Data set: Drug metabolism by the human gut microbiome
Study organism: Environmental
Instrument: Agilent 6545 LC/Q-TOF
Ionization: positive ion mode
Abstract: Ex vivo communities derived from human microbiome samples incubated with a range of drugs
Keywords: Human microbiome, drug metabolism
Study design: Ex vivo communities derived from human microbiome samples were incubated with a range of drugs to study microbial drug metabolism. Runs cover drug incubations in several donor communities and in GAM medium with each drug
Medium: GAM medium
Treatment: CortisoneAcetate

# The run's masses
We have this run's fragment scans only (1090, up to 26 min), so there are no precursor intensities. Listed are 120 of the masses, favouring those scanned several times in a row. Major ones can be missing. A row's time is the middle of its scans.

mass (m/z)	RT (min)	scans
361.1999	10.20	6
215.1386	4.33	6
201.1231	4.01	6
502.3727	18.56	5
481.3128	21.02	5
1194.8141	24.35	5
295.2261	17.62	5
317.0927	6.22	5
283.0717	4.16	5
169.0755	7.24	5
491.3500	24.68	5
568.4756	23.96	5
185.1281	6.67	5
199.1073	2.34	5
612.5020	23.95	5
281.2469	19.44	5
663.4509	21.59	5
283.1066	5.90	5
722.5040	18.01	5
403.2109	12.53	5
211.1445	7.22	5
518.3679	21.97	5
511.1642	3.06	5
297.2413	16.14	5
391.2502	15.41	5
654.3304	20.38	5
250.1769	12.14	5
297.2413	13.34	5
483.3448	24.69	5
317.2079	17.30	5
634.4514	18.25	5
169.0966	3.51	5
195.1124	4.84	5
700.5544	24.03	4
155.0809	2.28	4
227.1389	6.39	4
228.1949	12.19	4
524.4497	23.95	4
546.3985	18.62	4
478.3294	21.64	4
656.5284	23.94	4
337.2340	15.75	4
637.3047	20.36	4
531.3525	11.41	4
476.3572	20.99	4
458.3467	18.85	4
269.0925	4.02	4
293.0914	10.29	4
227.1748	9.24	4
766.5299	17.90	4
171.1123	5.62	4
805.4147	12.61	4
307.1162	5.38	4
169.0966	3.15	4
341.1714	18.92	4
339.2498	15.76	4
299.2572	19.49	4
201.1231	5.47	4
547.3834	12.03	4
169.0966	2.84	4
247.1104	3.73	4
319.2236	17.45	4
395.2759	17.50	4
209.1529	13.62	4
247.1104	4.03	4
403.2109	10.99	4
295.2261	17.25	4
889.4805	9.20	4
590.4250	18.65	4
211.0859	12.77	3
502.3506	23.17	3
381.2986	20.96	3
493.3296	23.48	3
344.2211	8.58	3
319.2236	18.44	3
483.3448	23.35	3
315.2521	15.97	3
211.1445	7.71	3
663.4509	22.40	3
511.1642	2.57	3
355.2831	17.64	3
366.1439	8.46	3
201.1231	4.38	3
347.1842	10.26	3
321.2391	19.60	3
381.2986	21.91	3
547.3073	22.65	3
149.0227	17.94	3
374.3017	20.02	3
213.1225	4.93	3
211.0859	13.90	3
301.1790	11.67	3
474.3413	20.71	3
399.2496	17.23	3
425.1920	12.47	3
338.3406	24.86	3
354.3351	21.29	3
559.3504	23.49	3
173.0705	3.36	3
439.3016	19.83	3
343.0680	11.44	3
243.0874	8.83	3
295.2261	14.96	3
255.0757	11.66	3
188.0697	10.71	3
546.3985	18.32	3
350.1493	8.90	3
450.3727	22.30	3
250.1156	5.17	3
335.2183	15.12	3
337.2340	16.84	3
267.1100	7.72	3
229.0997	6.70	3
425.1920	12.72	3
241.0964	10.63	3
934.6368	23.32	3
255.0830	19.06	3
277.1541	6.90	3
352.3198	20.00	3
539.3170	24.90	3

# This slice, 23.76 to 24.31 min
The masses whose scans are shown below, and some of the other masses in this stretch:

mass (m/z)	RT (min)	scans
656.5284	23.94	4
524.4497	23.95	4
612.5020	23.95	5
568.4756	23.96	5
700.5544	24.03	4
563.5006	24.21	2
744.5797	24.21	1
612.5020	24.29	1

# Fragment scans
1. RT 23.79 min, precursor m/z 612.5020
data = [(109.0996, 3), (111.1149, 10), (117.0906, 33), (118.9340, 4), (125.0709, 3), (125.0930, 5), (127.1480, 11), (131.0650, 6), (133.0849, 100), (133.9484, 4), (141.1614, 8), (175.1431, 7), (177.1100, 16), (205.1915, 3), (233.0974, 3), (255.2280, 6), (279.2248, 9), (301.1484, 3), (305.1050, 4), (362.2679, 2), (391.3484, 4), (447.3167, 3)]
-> Tentative composition C32H70NO9+. A better scan would help confirm this. Confidence 0.73.
Chance of each structure for C32H66O9 [M+NH4]+:
- CCCCCCCCCCCCCCCCOCCOCCOCCOCCOCCOCCOCCOCCO, p=0.30
- other, p=0.70

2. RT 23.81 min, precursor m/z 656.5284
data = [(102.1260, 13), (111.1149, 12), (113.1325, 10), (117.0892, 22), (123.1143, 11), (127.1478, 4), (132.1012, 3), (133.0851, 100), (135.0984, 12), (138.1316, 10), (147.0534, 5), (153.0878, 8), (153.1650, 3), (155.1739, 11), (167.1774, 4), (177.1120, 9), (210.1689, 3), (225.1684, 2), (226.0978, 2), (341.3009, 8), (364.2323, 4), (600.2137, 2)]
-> Ion C34H74NO10+, likely [M+NH4]+ of C34H70O10; structure open. Confidence 0.84. Likely class: Organooxygen compounds.
Chance of each structure for C34H70O10 [M+NH4]+:
- CCCCCCCCCCCCCCCCOCCOCCOCCOCCOCCOCCOCCOCCOCCO, p=0.44
- CCCCCCCCCCCCCCCCC(O)COCCOCCOCCOCCOCCOCCOCCOCCO, p=0.04
- CCCCCCCCOCCOCCOCCOCCOCCOCCOCCOCCOCCOCCCCCCCC, p=0.04
- other, p=0.48

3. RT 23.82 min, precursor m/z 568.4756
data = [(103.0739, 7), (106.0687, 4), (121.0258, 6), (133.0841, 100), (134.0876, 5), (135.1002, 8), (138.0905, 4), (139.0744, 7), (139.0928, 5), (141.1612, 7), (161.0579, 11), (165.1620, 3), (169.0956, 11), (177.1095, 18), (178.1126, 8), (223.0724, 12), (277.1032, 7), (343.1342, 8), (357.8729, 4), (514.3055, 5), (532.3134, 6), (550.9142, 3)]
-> Tentative composition C30H66NO8+. Confidence 0.58.
Chance of each structure for C30H62O8 [M+NH4]+:
- CCCCCCCCCCCCCCCCOCCOCCOCCOCCOCCOCCOCCO, p=0.38
- other, p=0.62

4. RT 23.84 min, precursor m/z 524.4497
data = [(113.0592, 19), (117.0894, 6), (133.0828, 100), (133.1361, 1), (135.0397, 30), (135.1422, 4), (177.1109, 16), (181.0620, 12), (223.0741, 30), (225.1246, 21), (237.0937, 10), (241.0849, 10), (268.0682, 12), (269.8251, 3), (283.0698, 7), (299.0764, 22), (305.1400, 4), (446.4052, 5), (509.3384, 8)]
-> Tentative composition C28H62NO7+. Much of the strong signal is not assigned to this ion.

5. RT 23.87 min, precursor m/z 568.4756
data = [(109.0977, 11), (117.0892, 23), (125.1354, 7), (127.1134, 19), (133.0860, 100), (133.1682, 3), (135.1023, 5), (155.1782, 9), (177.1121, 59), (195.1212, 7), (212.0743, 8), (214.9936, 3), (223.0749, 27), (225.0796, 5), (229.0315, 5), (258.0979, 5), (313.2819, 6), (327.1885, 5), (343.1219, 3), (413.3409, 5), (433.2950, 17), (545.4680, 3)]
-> Tentative composition C30H66NO8+. Confidence 0.58.
Chance of each structure for C30H62O8 [M+NH4]+:
- CCCCCCCCCCCCCCCCOCCOCCOCCOCCOCCOCCOCCO, p=0.38
- CCCCCCCCOCCOCCOCCOCCOCCOCCOCCOCCCCCCCC, p=0.03
- other, p=0.59

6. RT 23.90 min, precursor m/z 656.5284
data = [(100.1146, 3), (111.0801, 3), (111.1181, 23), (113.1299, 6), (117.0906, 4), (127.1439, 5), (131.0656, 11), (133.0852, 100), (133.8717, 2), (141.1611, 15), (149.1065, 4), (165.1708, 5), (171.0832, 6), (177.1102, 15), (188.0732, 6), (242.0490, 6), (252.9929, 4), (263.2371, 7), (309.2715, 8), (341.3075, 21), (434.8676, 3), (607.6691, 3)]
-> Tentative composition C34H74NO10+. Confidence 0.86. Likely class: Organooxygen compounds.

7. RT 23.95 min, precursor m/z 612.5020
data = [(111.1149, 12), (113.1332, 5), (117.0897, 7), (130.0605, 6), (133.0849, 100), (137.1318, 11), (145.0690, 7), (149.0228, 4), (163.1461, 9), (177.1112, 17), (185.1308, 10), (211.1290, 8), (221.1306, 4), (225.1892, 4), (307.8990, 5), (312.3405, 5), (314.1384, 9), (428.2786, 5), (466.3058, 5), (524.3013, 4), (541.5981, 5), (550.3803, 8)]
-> Assigned product ions: 221.1306 C17H17+, 185.1308 C14H17+, 163.1461 C12H19+, 149.0228 C8H5O3+, 137.1318 C10H17+, 117.0897 C6H13O2+. Ion C32H70NO9+, likely [M+NH4]+ of C32H66O9; structure open. Confidence 0.75.
Chance of each structure for C32H66O9 [M+NH4]+:
- CCCCCCCCCCCCCCCCOCCOCCOCCOCCOCCOCCOCCOCCO, p=0.48
- CCCCCCCCOCCOCCOCCOCCOCCOCCOCCOCCOCCCCCCCC, p=0.04
- other, p=0.48

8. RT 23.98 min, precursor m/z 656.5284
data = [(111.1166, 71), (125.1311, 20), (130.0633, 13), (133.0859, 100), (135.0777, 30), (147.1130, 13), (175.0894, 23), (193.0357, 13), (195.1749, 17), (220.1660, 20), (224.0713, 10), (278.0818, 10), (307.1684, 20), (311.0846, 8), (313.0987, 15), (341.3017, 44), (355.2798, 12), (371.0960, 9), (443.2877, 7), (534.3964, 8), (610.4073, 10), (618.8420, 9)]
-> Tentative composition C34H74NO10+. Confidence 0.58.
Chance of each structure for C34H70O10 [M+NH4]+:
- CCCCCCCCCCCCCCCCOCCOCCOCCOCCOCCOCCOCCOCCOCCO, p=0.14
- CCCCCCCCCCCCCCCCC(O)COCCOCCOCCOCCOCCOCCOCCOCCO, p=0.03
- other, p=0.83

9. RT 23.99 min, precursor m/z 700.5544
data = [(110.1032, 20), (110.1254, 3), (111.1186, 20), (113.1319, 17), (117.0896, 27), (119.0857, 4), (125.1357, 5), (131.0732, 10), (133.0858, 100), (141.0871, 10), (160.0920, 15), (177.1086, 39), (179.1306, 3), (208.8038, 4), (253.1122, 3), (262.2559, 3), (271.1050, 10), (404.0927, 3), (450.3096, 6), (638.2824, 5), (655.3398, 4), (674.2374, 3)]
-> Tentative composition C36H78NO11+. A better scan would help confirm this. Confidence 0.73.
Chance of each structure for C36H74O11 [M+NH4]+:
- CCCCCCCCCCCCCCCCOCCOCCOCCOCCOCCOCCOCCOCCOCCOCCO, p=0.24
- CCCCCCCCOCCOCCOCCOCCOCCOCCOCCOCCOCCOCCOCCCCCCCC, p=0.05
- other, p=0.71

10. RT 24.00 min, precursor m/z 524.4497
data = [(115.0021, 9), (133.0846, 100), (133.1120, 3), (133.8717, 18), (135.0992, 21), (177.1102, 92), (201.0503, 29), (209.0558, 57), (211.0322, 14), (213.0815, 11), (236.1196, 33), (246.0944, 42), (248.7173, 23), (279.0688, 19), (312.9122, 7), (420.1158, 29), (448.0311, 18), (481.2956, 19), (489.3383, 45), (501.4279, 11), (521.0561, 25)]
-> Tentatively CCCCCCCCCCCCCCCCOCCOCCOCCOCCOCCOCCO or a related isomer (C28H58O7, [M+NH4]+). Much of the strong signal is not assigned to this ion.

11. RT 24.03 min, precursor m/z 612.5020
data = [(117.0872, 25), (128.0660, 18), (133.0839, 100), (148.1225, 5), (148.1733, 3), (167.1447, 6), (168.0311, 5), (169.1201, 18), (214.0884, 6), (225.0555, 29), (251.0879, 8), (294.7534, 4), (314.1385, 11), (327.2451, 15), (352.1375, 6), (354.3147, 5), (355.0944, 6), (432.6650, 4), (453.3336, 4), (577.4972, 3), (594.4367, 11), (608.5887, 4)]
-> Tentative composition C32H70NO9+. A better scan would help confirm this. Much of the strong signal is not assigned to this ion.

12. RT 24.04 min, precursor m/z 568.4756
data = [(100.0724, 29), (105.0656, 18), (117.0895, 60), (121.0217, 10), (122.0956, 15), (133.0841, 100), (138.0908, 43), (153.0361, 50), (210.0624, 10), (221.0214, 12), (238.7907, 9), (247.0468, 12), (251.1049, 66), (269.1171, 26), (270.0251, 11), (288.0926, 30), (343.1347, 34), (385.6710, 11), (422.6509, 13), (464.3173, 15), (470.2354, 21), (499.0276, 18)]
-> Tentative composition C30H66NO8+. A better scan would help confirm this.

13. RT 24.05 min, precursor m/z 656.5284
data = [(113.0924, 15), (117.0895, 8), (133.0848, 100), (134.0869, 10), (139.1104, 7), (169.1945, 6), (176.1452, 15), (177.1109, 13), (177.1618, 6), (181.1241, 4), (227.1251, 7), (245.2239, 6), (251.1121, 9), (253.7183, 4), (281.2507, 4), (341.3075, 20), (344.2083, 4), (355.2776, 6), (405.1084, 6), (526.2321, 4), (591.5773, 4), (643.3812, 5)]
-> Fragment formulas: 251.1121 C10H19O7+, 227.1251 C12H19O4+, 139.1104 C9H15O+, 117.0895 C6H13O2+. Tentative composition C34H74NO10+. Confidence 0.67.
Chance of each structure for C34H70O10 [M+NH4]+:
- CCCCCCCCCCCCCCCCOCCOCCOCCOCCOCCOCCOCCOCCOCCO, p=0.16
- CCCCCCCCOCCOCCOCCOCCOCCOCCOCCOCCOCCOCCCCCCCC, p=0.05
- CCCCCCCCCCOCCOCCOCCOCCOCCOCCOCCOCCOCCOCCCCCC, p=0.03
- other, p=0.76

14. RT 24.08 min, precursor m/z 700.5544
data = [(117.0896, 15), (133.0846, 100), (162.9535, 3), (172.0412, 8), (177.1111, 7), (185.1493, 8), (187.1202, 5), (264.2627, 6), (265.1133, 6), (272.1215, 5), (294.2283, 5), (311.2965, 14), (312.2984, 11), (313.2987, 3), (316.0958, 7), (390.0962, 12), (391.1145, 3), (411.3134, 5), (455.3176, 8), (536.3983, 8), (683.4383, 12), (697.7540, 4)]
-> Ion C36H78NO11+, likely [M+NH4]+ of C36H74O11; structure open. Confidence 0.75.
Chance of each structure for C36H74O11 [M+NH4]+:
- CCCCCCCCCCCCCCCCOCCOCCOCCOCCOCCOCCOCCOCCOCCOCCO, p=0.38
- CCCCCCCCOCCOCCOCCOCCOCCOCCOCCOCCOCCOCCOCCCCCCCC, p=0.08
- CCCCCCCCCCOCCOCCOCCOCCOCCOCCOCCOCCOCCOCCOCCCCCC, p=0.03
- other, p=0.51

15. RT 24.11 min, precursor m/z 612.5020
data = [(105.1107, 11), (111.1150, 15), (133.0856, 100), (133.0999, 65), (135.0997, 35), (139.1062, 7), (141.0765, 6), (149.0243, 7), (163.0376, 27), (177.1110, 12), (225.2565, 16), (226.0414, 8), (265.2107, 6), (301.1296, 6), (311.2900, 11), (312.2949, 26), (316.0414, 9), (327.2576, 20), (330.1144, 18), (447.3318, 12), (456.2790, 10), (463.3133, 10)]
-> Tentatively CCCCCCCCCCCCCCCCOCCOCCOCCOCCOCCOCCOCCOCCO or a related isomer (C32H66O9, [M+NH4]+). Confidence 0.66.

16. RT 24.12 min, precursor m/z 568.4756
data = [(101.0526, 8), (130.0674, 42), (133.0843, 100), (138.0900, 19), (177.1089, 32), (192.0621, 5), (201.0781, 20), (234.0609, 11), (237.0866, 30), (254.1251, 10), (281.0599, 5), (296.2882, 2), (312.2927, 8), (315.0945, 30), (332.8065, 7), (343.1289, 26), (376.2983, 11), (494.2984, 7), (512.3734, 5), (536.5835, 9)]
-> Tentative composition C30H66NO8+.

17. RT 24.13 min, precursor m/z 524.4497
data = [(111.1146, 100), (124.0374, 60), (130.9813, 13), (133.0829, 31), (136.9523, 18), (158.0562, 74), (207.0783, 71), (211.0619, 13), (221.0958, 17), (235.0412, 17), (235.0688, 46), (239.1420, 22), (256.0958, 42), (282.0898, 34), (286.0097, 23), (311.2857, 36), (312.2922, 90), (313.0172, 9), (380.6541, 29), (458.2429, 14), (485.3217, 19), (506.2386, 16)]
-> Tentative composition C28H62NO7+. A better scan would help confirm this.

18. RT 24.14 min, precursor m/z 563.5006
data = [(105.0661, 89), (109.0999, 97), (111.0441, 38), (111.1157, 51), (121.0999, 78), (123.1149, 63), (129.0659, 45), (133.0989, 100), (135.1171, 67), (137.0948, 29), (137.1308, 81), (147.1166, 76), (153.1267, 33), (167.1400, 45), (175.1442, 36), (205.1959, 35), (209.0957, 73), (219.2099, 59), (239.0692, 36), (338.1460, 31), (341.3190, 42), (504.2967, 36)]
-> By mass alone: 147.1166 C11H15+, 135.1171 C10H15+, 121.0999 C9H13+, 111.1157 C8H15+, 111.0441 C6H7O2+. Ranked ion formulas (unconfirmed): C34H68NaO4+, score 0.09. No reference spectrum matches.

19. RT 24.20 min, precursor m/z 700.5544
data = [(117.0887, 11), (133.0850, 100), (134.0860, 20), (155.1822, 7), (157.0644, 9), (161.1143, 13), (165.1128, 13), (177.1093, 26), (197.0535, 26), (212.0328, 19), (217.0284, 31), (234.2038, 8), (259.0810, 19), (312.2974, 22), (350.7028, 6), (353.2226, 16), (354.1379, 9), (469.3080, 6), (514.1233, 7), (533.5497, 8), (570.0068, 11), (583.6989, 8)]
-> Assigned product ions: 259.0810 C11H15O7+, 234.2038 C12H28NO3+, 157.0644 C11H9O+, 133.0850 C6H13O3+. Ion C36H78NO11+, likely [M+NH4]+ of C36H74O11; structure open.

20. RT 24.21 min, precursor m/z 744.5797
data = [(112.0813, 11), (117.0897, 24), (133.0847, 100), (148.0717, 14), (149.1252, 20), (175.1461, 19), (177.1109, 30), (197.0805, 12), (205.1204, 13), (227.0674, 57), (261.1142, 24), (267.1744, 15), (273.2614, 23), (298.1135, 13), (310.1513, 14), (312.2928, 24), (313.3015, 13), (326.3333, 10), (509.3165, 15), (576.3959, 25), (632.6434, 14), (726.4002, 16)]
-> Tentative composition C38H82NO12+. Confidence 0.58.

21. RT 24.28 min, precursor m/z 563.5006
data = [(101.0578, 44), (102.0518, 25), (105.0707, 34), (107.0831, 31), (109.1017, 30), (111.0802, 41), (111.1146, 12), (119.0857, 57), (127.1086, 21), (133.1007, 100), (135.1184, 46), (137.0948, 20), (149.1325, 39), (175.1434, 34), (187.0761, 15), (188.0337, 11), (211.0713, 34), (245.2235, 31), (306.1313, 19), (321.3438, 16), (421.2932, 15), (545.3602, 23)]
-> By mass alone: 149.1325 C11H17+, 133.1007 C10H13+, 119.0857 C9H11+, 109.1017 C8H13+. No formula scored well. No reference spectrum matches.

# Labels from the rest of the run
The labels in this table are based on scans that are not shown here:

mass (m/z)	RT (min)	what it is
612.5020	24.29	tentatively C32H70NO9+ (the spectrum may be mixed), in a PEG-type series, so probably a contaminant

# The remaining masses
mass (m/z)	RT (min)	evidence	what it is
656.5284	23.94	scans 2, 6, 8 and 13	probably C34H70O10 [M+NH4]+, in a PEG-type series, so probably a contaminant
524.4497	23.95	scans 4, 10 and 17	tentatively CCCCCCCCCCCCCCCCOCCOCCOCCOCCOCCOCCO or an isomer, C28H58O7 [M+NH4]+ (the spectrum may be mixed), usually a lab contaminant
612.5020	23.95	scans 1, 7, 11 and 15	tentatively CCCCCCCCCCCCCCCCOCCOCCOCCOCCOCCOCCOCCOCCO or an isomer, C32H66O9 [M+NH4]+, usually a lab contaminant
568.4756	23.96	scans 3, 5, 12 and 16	tentatively C30H66NO8+, in a PEG-type series, so probably a contaminant
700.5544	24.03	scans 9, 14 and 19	probably C36H74O11 [M+NH4]+, in a PEG-type series, so probably a contaminant
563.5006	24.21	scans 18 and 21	no label
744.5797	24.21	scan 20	tentatively C38H82NO12+, in a PEG-type series, so probably a contaminant